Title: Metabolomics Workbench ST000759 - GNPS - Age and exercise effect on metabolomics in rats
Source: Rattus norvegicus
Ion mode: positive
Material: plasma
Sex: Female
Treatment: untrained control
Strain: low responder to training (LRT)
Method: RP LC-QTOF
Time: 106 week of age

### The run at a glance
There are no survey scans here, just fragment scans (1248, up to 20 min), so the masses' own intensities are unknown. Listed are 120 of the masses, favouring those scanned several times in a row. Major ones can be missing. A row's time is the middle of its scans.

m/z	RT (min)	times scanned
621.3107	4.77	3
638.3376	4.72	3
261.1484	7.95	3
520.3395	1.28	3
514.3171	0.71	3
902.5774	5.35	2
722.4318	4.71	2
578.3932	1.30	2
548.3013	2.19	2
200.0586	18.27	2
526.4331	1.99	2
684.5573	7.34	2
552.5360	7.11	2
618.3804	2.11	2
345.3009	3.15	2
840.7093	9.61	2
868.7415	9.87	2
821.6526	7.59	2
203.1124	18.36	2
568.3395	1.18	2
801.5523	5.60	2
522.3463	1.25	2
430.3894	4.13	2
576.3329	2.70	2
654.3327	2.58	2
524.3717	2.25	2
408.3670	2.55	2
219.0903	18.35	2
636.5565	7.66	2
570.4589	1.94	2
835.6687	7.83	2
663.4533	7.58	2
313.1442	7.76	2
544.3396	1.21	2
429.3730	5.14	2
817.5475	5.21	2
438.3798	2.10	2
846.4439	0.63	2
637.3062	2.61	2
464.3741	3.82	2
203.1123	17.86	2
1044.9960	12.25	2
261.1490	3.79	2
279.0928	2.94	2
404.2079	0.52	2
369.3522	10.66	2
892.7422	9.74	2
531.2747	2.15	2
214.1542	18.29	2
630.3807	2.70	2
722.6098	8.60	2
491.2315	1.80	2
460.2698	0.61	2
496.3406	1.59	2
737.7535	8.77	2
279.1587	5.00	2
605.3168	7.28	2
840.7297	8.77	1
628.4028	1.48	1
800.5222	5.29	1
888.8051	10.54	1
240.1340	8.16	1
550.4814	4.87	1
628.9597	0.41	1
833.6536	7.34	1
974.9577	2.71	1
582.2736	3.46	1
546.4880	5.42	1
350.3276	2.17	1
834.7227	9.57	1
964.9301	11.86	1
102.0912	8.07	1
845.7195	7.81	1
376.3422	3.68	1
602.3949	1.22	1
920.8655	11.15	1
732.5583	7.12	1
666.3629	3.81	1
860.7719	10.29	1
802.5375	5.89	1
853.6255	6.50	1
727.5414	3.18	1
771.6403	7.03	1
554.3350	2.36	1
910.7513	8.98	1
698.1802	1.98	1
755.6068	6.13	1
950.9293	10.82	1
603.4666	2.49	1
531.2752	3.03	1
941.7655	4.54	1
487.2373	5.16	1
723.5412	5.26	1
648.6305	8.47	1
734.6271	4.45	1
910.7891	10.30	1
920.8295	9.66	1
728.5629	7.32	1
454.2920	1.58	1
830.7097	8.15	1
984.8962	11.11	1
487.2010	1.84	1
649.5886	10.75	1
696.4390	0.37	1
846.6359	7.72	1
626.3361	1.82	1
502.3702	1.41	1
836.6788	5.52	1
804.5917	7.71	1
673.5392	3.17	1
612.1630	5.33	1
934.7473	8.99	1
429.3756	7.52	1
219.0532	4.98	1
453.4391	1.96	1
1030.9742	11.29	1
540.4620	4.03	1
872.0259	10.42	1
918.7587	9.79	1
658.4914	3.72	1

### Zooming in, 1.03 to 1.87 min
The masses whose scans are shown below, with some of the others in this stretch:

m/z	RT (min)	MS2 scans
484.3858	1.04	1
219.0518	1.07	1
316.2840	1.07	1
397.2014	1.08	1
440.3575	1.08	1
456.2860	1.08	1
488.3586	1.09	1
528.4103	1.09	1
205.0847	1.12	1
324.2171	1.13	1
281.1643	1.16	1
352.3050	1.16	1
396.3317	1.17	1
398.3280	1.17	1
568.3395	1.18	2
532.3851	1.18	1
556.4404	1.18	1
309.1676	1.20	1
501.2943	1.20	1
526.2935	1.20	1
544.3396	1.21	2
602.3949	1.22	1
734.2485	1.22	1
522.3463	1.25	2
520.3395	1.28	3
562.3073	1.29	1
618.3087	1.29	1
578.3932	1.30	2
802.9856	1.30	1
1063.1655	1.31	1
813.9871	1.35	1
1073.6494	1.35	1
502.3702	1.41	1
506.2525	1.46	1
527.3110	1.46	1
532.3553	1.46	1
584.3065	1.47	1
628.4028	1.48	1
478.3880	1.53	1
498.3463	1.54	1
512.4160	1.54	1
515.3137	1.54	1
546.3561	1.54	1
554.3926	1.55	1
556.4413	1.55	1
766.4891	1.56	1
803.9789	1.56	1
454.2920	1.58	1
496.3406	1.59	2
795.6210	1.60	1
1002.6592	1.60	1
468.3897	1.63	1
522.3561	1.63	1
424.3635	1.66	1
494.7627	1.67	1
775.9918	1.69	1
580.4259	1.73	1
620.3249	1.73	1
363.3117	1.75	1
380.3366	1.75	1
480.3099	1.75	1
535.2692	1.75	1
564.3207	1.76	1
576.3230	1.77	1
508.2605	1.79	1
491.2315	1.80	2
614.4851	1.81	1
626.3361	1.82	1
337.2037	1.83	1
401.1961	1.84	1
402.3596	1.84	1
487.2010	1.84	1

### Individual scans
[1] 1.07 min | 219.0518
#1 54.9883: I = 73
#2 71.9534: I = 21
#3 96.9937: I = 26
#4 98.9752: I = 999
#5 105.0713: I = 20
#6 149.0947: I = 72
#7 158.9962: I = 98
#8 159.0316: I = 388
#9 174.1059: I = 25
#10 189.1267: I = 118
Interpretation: Likely metal adduct ion.

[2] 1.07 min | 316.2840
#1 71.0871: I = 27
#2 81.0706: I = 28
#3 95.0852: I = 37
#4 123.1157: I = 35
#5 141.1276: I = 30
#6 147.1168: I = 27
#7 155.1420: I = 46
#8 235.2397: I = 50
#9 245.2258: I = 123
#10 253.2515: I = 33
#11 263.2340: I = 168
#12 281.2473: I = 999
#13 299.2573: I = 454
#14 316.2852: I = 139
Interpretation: Likely formula C18H34O3 ([M+NH4]+, ion C18H38NO3+). Class: Fatty Acyls.
Peak assignments:
316.2852: C18H38NO3+ (precursor)
299.2573: C18H35O3+ loss of NH3
281.2473: C18H33O2+ loss of H2O + NH3
245.2258: C18H29+
Candidates for C18H34O3 [M+NH4]+, with the chance of each:
10-Oxooctadecanoic acid, CCCCCCCCC(=O)CCCCCCCCC(=O)O: 0.19
FA 18:1+1O, CCCCCCCCC1OC1CCCCCCCC(=O)O: 0.13
9-Oxooctadecanoic acid, CCCCCCCCCC(=O)CCCCCCCC(=O)O: 0.10
8-oxo-octadecanoic acid, CCCCCCCCCCC(=O)CCCCCCC(=O)O: 0.03
12-Oxooctadecanoic acid, CCCCCCC(=O)CCCCCCCCCCC(=O)O: 0.03
something else: 0.52

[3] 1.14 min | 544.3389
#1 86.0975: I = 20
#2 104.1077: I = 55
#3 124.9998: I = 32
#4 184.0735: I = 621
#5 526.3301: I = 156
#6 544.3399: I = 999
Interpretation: [M+H]+ of LPC 20:4, C28H50NO7P (rule-based lipid annotation).
Peak assignments:
544.3399: C28H51NO7P+ (precursor)
526.3301: C28H49NO6P+ loss of H2O
184.0735: C5H15NO4P+
124.9998: C2H6O4P+
104.1077: C5H14NO+

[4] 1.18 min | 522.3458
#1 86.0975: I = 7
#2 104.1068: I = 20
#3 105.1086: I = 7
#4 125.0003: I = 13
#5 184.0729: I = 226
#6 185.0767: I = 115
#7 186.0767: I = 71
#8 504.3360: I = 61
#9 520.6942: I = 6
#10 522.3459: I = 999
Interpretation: Ion formula probably C26H51NO7P+. The selected precursor is its M+2 isotope peak.

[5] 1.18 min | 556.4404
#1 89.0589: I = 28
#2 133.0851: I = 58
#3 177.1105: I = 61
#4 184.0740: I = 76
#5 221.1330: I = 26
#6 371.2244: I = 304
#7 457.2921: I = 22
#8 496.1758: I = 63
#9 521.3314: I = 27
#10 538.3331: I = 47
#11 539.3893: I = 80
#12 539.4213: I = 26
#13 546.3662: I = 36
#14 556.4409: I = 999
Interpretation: Ion formula probably C28H62NO9+. A better scan would help confirm this.

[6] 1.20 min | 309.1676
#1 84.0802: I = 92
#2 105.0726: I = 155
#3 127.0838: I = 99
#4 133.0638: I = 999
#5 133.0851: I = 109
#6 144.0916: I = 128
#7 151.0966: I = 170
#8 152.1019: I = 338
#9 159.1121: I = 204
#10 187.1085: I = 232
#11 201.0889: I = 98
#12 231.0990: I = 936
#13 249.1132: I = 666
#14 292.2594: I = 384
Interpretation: By mass alone: 84.0802 C5H10N+.

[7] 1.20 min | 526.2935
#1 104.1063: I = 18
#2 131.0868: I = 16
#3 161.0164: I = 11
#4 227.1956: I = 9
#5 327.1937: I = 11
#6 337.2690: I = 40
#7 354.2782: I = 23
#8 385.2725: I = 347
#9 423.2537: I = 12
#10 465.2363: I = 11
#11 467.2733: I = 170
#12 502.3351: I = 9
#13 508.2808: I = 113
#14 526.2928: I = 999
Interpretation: lysophosphatidylethanolamine; LPE 22:6; C27H44NO7P; [M+H]+.
Peak assignments:
526.2928: C27H45NO7P+ (precursor)
508.2808: C27H43NO6P+ loss of H2O

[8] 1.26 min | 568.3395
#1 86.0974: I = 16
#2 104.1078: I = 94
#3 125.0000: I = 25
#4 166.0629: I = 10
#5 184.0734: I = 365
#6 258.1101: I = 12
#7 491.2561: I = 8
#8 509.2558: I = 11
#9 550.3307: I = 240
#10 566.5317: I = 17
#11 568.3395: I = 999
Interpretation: LPC 22:6, C30H50NO7P, [M+H]+; lysophosphatidylcholine by its class-specific fragments.
Peak assignments:
568.3395: C30H51NO7P+ (precursor)
550.3307: C30H49NO6P+ loss of H2O
184.0734: C5H15NO4P+
125.0000: C2H6O4P+
104.1078: C5H14NO+
86.0974: C5H12N+

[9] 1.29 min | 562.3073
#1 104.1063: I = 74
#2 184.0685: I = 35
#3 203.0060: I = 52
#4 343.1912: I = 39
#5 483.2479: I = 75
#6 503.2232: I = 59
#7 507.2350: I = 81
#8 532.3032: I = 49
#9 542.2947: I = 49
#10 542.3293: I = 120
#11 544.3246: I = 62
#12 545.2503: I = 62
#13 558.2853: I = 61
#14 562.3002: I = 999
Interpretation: By mass alone: 104.1063 C5H14NO+. Commonly read as 104.1063 (choline), though other structures fit.

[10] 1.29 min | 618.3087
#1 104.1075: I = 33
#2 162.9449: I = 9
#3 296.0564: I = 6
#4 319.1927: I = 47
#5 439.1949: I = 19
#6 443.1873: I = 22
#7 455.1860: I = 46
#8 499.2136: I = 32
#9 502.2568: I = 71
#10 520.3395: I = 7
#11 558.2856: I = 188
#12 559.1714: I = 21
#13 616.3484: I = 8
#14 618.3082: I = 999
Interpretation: Losses from the precursor: C2H4O2 to 558.2856. By mass alone: 104.1075 C5H14NO+. Commonly read as 104.1075 (choline), though other structures fit.

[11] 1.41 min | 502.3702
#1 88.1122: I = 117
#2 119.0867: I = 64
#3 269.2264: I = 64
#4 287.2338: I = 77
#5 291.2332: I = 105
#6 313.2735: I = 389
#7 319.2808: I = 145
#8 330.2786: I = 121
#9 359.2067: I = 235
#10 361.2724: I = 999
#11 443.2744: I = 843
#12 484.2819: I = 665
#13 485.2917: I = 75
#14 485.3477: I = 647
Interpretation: By mass alone: 119.0867 C9H11+, 88.1122 C5H14N+.

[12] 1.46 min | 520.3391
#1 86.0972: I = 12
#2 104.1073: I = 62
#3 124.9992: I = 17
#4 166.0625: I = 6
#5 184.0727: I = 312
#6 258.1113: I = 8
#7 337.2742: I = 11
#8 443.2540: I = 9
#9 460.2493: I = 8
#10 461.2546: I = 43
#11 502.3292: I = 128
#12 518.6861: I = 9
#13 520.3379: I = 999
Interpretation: Level 3: LPC 18:2 | C26H50NO7P | [M+H]+.
Peak assignments:
520.3379: C26H51NO7P+ (precursor)
502.3292: C26H49NO6P+ loss of H2O
184.0727: C5H15NO4P+
124.9992: C2H6O4P+
104.1073: C5H14NO+

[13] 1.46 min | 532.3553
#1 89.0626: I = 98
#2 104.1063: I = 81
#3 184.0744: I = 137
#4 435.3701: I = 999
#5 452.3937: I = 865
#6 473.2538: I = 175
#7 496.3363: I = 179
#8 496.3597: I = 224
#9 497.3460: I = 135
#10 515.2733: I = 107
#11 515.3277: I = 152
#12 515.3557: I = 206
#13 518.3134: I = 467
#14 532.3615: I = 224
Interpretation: Losses from the precursor: NH3 to 515.3277. By mass alone: 104.1063 C5H14NO+.

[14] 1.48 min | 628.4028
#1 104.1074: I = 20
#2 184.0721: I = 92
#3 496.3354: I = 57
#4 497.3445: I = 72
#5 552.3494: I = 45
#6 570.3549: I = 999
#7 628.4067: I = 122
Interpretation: Ranked ion formulas (unconfirmed): C40H54NO5+ 0.09.

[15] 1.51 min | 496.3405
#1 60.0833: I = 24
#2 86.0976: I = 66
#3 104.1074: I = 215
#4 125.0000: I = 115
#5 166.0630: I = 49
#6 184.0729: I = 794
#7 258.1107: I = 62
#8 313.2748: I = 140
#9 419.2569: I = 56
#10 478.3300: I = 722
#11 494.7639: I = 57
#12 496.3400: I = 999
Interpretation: lysophosphatidylcholine; LPC 16:0; C24H50NO7P; [M+H]+.
Peak assignments:
496.3400: C24H51NO7P+ (precursor)
478.3300: C24H49NO6P+ loss of H2O
419.2569: C21H40O6P+
313.2748: C19H37O3+ loss of C5H14NO4P
258.1107: C8H21NO6P+
184.0729: C5H15NO4P+
166.0630: C5H13NO3P+
125.0000: C2H6O4P+
104.1074: C5H14NO+

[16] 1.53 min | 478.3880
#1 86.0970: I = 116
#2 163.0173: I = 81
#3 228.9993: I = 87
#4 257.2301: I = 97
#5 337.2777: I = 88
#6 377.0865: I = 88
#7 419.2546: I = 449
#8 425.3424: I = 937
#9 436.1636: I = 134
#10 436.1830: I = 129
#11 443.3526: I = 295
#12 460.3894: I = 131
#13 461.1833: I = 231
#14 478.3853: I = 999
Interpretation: Ion formula probably C29H52NO4+. A better scan would help confirm this.
Peak assignments:
478.3853: C29H52NO4+ (precursor)
443.3526: C29H47O3+ loss of H2O + NH3
425.3424: C29H45O2+ loss of 2 H2O + NH3
86.0970: C5H12N+

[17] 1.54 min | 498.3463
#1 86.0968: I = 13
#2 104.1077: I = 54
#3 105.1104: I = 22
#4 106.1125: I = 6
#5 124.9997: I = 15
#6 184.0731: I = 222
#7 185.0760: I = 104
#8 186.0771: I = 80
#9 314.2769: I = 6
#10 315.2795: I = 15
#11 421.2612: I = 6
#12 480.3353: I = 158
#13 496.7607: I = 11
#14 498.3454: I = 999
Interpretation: Losses from the precursor: H2O to 480.3353. By mass alone: 104.1077 C5H14NO+, 86.0968 C5H12N+. Commonly read as 104.1077 (choline), though other structures fit.

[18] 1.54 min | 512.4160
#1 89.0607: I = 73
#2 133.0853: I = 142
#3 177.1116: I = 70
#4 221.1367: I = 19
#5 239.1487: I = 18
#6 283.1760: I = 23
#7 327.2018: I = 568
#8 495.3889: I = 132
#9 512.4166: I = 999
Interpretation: Likely formula C26H54O8 ([M+NH4]+, ion C26H58NO8+).
Peak assignments:
512.4166: C26H58NO8+ (precursor)
495.3889: C26H55O8+ loss of NH3
327.2018: C14H31O8+ loss of C12H27N
283.1760: C12H27O7+
177.1116: C8H17O4+
133.0853: C6H13O3+
89.0607: C4H9O2+
Candidates for C26H54O8 [M+NH4]+, with the chance of each:
Dodecylheptaglycol, CCCCCCCCCCCCOCCOCCOCCOCCOCCOCCOCCO: 0.14
CCCCCCCCCCC(C)OCCOCCOCCOCCOCCOCCOCCO (in silico): 0.07
CCCCCCCC(CCCC)OCCOCCOCCOCCOCCOCCOCCO: 0.06
something else: 0.73

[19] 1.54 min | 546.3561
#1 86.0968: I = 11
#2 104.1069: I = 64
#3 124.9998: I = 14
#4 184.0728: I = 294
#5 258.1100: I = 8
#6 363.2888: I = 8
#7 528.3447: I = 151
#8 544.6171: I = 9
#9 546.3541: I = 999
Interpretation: Level 3: LPC 20:3 | C28H52NO7P | [M+H]+.
Peak assignments:
546.3541: C28H53NO7P+ (precursor)
528.3447: C28H51NO6P+ loss of H2O
184.0728: C5H15NO4P+
124.9998: C2H6O4P+
104.1069: C5H14NO+

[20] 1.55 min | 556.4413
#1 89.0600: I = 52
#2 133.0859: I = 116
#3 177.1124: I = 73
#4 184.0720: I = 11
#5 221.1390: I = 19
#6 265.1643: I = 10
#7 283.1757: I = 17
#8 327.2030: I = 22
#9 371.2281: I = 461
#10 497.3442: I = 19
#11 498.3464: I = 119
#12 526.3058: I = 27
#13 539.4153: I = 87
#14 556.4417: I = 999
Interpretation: [M+NH4]+ of C28H58O9; probably Octaethylene glycol monododecyl ether, CCCCCCCCCCCCOCCOCCOCCOCCOCCOCCOCCOCCO or a near isomer.
Peak assignments:
556.4417: C28H62NO9+ (precursor)
539.4153: C28H59O9+ loss of NH3
371.2281: C16H35O9+ loss of C12H27N
327.2030: C14H31O8+
221.1390: C10H21O5+
177.1124: C8H17O4+
133.0859: C6H13O3+
89.0600: C4H9O2+

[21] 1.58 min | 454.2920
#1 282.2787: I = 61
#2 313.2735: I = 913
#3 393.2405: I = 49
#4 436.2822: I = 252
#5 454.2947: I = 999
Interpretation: Fragments are those of a lysophosphatidylethanolamine. Mass fits LPE 16:0, C21H44NO7P, as [M+H]+.
Peak assignments:
454.2947: C21H45NO7P+ (precursor)
436.2822: C21H43NO6P+ loss of H2O
393.2405: C19H38O6P+ loss of C2H7NO
313.2735: C19H37O3+ loss of C2H8NO4P
282.2787: C18H36NO+ loss of C3H9O6P

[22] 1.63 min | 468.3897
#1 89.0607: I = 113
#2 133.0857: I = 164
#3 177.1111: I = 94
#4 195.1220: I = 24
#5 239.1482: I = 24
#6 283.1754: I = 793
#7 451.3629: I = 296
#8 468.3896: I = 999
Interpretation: Tentatively Hexaethylene glycol monododecyl ether, CCCCCCCCCCCCOCCOCCOCCOCCOCCOCCO or a related isomer (C24H50O7, [M+NH4]+).
Peak assignments:
468.3896: C24H54NO7+ (precursor)
451.3629: C24H51O7+ loss of NH3
283.1754: C12H27O7+ loss of C12H27N
Candidates for C24H50O7 [M+NH4]+, with the chance of each:
Hexaethylene glycol monododecyl ether, CCCCCCCCCCCCOCCOCCOCCOCCOCCOCCO: 0.27
CCCCCCCCCCC(C)OCCOCCOCCOCCOCCOCCO (in silico): 0.04
CCCCCCCC(CCCC)OCCOCCOCCOCCOCCOCCO: 0.03
something else: 0.66

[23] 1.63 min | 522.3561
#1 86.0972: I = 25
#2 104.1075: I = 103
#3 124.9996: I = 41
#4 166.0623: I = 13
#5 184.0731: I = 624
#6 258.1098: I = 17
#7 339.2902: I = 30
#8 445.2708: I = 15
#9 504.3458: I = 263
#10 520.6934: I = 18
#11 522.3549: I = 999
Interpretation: Lipid: LPC 18:1 (C26H52NO7P, [M+H]+).
Peak assignments:
522.3549: C26H53NO7P+ (precursor)
504.3458: C26H51NO6P+ loss of H2O
339.2902: C21H39O3+ loss of C5H14NO4P
184.0731: C5H15NO4P+
124.9996: C2H6O4P+
104.1075: C5H14NO+

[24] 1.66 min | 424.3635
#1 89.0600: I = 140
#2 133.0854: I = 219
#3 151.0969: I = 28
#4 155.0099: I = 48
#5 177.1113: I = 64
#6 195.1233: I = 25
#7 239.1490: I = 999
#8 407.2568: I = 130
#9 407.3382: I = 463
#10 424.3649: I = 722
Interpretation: [M+NH4]+ of C22H46O6: Laureth-5, CCCCCCCCCCCCOCCOCCOCCOCCOCCO, or an isomer much like it.
Peak assignments:
424.3649: C22H50NO6+ (precursor)
407.3382: C22H47O6+ loss of NH3
239.1490: C10H23O6+ loss of C12H27N
Candidates for C22H46O6 [M+NH4]+, with the chance of each:
Laureth-5, CCCCCCCCCCCCOCCOCCOCCOCCOCCO: 0.39
CCCCCCCCCCC(C)OCCOCCOCCOCCOCCO: 0.04
something else: 0.57

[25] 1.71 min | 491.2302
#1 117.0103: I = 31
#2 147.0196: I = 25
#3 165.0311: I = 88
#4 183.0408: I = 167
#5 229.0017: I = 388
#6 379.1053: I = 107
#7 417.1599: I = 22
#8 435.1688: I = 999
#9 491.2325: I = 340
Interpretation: Ion formula probably C23H41O7P2+.
Peak assignments:
491.2325: C23H41O7P2+ (precursor)
435.1688: C19H33O7P2+ loss of C4H8
379.1053: C15H25O7P2+ loss of C8H16
229.0017: C5H11O6P2+
165.0311: C5H10O4P+

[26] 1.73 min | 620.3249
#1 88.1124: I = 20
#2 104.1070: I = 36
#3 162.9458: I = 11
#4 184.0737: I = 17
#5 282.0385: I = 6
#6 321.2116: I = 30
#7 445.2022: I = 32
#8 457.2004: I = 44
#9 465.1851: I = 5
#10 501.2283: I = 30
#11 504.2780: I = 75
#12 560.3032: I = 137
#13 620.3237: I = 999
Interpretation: Losses from the precursor: C2H4O2 to 560.3032. By mass alone: 104.1070 C5H14NO+, 88.1124 C5H14N+. Commonly read as 104.1070 (choline), though other structures fit.

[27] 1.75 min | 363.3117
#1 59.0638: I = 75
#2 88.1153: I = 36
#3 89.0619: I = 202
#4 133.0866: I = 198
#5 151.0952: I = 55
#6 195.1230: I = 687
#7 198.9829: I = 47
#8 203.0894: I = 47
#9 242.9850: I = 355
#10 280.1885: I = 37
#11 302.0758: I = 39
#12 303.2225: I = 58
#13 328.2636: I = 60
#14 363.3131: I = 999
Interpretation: Tentatively 3,6,9,12-Tetraoxatetracosan-1-ol, CCCCCCCCCCCCOCCOCCOCCOCCO or a related isomer (C20H42O5, [M+H]+). A better scan would help confirm this.
Peak assignments:
363.3131: C20H43O5+ (precursor)
195.1230: C8H19O5+ loss of C12H24
Candidates for C20H42O5 [M+H]+, with the chance of each:
3,6,9,12-Tetraoxatetracosan-1-ol, CCCCCCCCCCCCOCCOCCOCCOCCO: 0.36
something else: 0.64

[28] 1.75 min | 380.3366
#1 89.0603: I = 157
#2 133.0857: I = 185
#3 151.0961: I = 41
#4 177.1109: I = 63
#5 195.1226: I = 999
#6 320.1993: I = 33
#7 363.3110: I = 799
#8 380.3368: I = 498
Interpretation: Appears at about the same time as scan 27, and together they fit one molecule, C20H42O5, as [M+H]+ there and [M+NH4]+ here. [M+NH4]+ of C20H42O5; probably 3,6,9,12-Tetraoxatetracosan-1-ol, CCCCCCCCCCCCOCCOCCOCCOCCO or a near isomer.
Peak assignments:
380.3368: C20H46NO5+ (precursor)
363.3110: C20H43O5+ loss of NH3
195.1226: C8H19O5+ loss of C12H27N
151.0961: C6H15O4+

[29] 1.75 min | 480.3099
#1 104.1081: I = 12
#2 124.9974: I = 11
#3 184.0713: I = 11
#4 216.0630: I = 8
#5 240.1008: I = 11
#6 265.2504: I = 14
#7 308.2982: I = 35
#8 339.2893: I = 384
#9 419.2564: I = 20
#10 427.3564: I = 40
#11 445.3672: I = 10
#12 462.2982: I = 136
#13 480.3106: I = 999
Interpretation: lysophosphatidylethanolamine; LPE 18:1; C23H46NO7P; [M+H]+.
Peak assignments:
480.3106: C23H47NO7P+ (precursor)
462.2982: C23H45NO6P+ loss of H2O
419.2564: C21H40O6P+ loss of C2H7NO
339.2893: C21H39O3+ loss of C2H8NO4P

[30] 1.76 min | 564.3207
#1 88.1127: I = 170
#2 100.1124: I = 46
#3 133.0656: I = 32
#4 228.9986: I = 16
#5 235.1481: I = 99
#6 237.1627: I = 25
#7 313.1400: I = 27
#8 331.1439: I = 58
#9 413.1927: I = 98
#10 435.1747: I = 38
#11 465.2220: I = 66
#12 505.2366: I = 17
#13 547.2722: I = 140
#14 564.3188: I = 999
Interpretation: By mass alone: 100.1124 C6H14N+, 88.1127 C5H14N+.

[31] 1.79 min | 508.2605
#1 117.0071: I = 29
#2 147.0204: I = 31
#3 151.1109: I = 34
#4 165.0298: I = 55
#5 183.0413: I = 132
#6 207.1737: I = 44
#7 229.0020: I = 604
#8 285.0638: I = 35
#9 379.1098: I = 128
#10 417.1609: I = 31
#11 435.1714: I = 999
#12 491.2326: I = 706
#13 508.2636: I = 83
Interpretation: Ion formula probably C23H44NO7P2+.
Peak assignments:
508.2636: C23H44NO7P2+ (precursor)
491.2326: C23H41O7P2+ loss of NH3
435.1714: C19H33O7P2+ loss of C4H11N
379.1098: C15H25O7P2+ loss of C8H19N
229.0020: C5H11O6P2+
207.1737: C14H23O+

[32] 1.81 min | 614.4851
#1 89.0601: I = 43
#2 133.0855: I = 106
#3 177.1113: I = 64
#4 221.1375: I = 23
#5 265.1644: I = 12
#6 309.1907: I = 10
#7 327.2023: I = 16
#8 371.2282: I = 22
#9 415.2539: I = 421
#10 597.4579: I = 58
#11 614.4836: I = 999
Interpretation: Likely formula C31H64O10 ([M+NH4]+, ion C31H68NO10+).
Peak assignments:
614.4836: C31H68NO10+ (precursor)
597.4579: C31H65O10+ loss of NH3
415.2539: C18H39O10+ loss of C13H29N
371.2282: C16H35O9+
221.1375: C10H21O5+
177.1113: C8H17O4+
133.0855: C6H13O3+
89.0601: C4H9O2+
Candidates for C31H64O10 [M+NH4]+, with the chance of each:
CCCCCCCCCCCCCOCCOCCOCCOCCOCCOCCOCCOCCOCCO: 0.05
CCCCCCCC(CCCCC)OCCOCCOCCOCCOCCOCCOCCOCCOCCO: 0.05
CCCCCCCCCCCC(C)OCCOCCOCCOCCOCCOCCOCCOCCOCCO (in silico): 0.03
something else: 0.87

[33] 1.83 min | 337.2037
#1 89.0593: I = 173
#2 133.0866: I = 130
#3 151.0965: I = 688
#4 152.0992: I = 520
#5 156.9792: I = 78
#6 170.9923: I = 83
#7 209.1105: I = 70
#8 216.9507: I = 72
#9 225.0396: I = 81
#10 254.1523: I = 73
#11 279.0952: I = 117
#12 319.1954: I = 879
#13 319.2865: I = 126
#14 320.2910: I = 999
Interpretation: By mass alone: 133.0866 C6H13O3+, 89.0593 C4H9O2+. Commonly read as 89.0593 (polyethylene glycol unit), though other structures fit.

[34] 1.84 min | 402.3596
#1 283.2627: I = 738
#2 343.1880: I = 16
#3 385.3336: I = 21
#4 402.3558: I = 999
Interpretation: Ion formula probably C23H48NO4+.
Peak assignments:
402.3558: C23H48NO4+ (precursor)
283.2627: C18H35O2+ loss of C5H13NO2

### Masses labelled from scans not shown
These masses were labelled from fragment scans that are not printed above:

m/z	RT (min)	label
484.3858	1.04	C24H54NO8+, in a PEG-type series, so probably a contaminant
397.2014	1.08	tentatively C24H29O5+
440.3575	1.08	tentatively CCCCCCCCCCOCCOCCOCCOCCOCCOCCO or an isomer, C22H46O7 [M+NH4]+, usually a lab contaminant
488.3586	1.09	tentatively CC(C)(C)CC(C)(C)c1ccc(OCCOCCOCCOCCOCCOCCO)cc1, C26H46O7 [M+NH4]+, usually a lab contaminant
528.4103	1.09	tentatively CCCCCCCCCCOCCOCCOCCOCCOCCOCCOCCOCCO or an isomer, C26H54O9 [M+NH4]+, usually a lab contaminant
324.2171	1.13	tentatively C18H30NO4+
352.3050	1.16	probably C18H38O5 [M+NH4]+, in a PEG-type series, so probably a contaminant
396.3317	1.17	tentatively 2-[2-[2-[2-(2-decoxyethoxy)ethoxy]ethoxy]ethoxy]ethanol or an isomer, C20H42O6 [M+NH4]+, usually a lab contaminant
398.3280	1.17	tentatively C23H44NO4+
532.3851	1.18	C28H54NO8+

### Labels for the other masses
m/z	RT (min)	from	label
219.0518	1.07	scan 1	probably a metal adduct ion
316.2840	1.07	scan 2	probably C18H34O3 [M+NH4]+
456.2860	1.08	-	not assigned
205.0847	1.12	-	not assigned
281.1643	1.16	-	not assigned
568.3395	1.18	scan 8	LPC 22:6, C30H50NO7P [M+H]+
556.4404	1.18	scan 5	tentatively C28H62NO9+
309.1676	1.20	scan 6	not assigned
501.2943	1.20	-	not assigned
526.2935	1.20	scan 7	LPE 22:6, C27H44NO7P [M+H]+
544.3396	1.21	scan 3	LPC 20:4, C28H50NO7P [M+H]+
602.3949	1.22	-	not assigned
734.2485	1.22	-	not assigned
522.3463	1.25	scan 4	perhaps an isotope peak of C26H51NO7P+
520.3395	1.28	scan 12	LPC 18:2, C26H50NO7P [M+H]+
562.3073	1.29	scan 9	not assigned
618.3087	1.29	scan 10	not assigned
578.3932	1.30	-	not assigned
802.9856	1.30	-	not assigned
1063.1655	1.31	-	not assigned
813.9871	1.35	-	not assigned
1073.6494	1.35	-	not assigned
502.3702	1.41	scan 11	not assigned
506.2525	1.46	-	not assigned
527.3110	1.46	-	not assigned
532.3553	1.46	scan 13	not assigned
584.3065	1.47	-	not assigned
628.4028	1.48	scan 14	not assigned
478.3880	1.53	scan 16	tentatively C29H52NO4+
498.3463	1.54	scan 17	not assigned
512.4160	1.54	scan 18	probably C26H54O8 [M+NH4]+
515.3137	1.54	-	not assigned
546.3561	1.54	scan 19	LPC 20:3, C28H52NO7P [M+H]+
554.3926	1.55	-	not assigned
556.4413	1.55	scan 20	likely Octaethylene glycol monododecyl ether or an isomer, C28H58O9 [M+NH4]+, usually a lab contaminant
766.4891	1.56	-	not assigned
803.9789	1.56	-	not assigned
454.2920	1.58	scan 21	LPE 16:0, C21H44NO7P [M+H]+
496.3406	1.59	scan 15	LPC 16:0, C24H50NO7P [M+H]+
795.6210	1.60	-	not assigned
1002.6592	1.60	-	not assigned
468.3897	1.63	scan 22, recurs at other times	tentatively Hexaethylene glycol monododecyl ether or an isomer, C24H50O7 [M+NH4]+, usually a lab contaminant (perhaps background, or a peak's tail)
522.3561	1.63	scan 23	LPC 18:1, C26H52NO7P [M+H]+
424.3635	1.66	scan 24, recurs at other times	Laureth-5 or an isomer, C22H46O6 [M+NH4]+, usually a lab contaminant (perhaps background, or a peak's tail)
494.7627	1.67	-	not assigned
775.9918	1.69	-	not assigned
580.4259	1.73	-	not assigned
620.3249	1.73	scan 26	not assigned
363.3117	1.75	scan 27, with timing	probably [M+H]+ of the molecule that gives 380.3366 (likely 3,6,9,12-Tetraoxatetracosan-1-ol or an isomer), usually a lab contaminant
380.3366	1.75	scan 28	likely 3,6,9,12-Tetraoxatetracosan-1-ol or an isomer, C20H42O5 [M+NH4]+, usually a lab contaminant
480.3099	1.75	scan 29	LPE 18:1, C23H46NO7P [M+H]+
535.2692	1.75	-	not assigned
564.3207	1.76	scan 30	not assigned
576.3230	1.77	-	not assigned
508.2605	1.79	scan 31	tentatively C23H44NO7P2+
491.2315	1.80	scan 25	tentatively C23H41O7P2+
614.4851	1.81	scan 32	probably C31H64O10 [M+NH4]+
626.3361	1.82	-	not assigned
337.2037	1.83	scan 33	not assigned
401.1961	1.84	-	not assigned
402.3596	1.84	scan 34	tentatively C23H48NO4+
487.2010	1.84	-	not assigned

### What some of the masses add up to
- At 1.75 min, 2 masses probably come from one molecule, likely 3,6,9,12-Tetraoxatetracosan-1-ol or an isomer (C20H42O5), usually a lab contaminant: 380.3366 [M+NH4]+ and 363.3117 [M+H]+.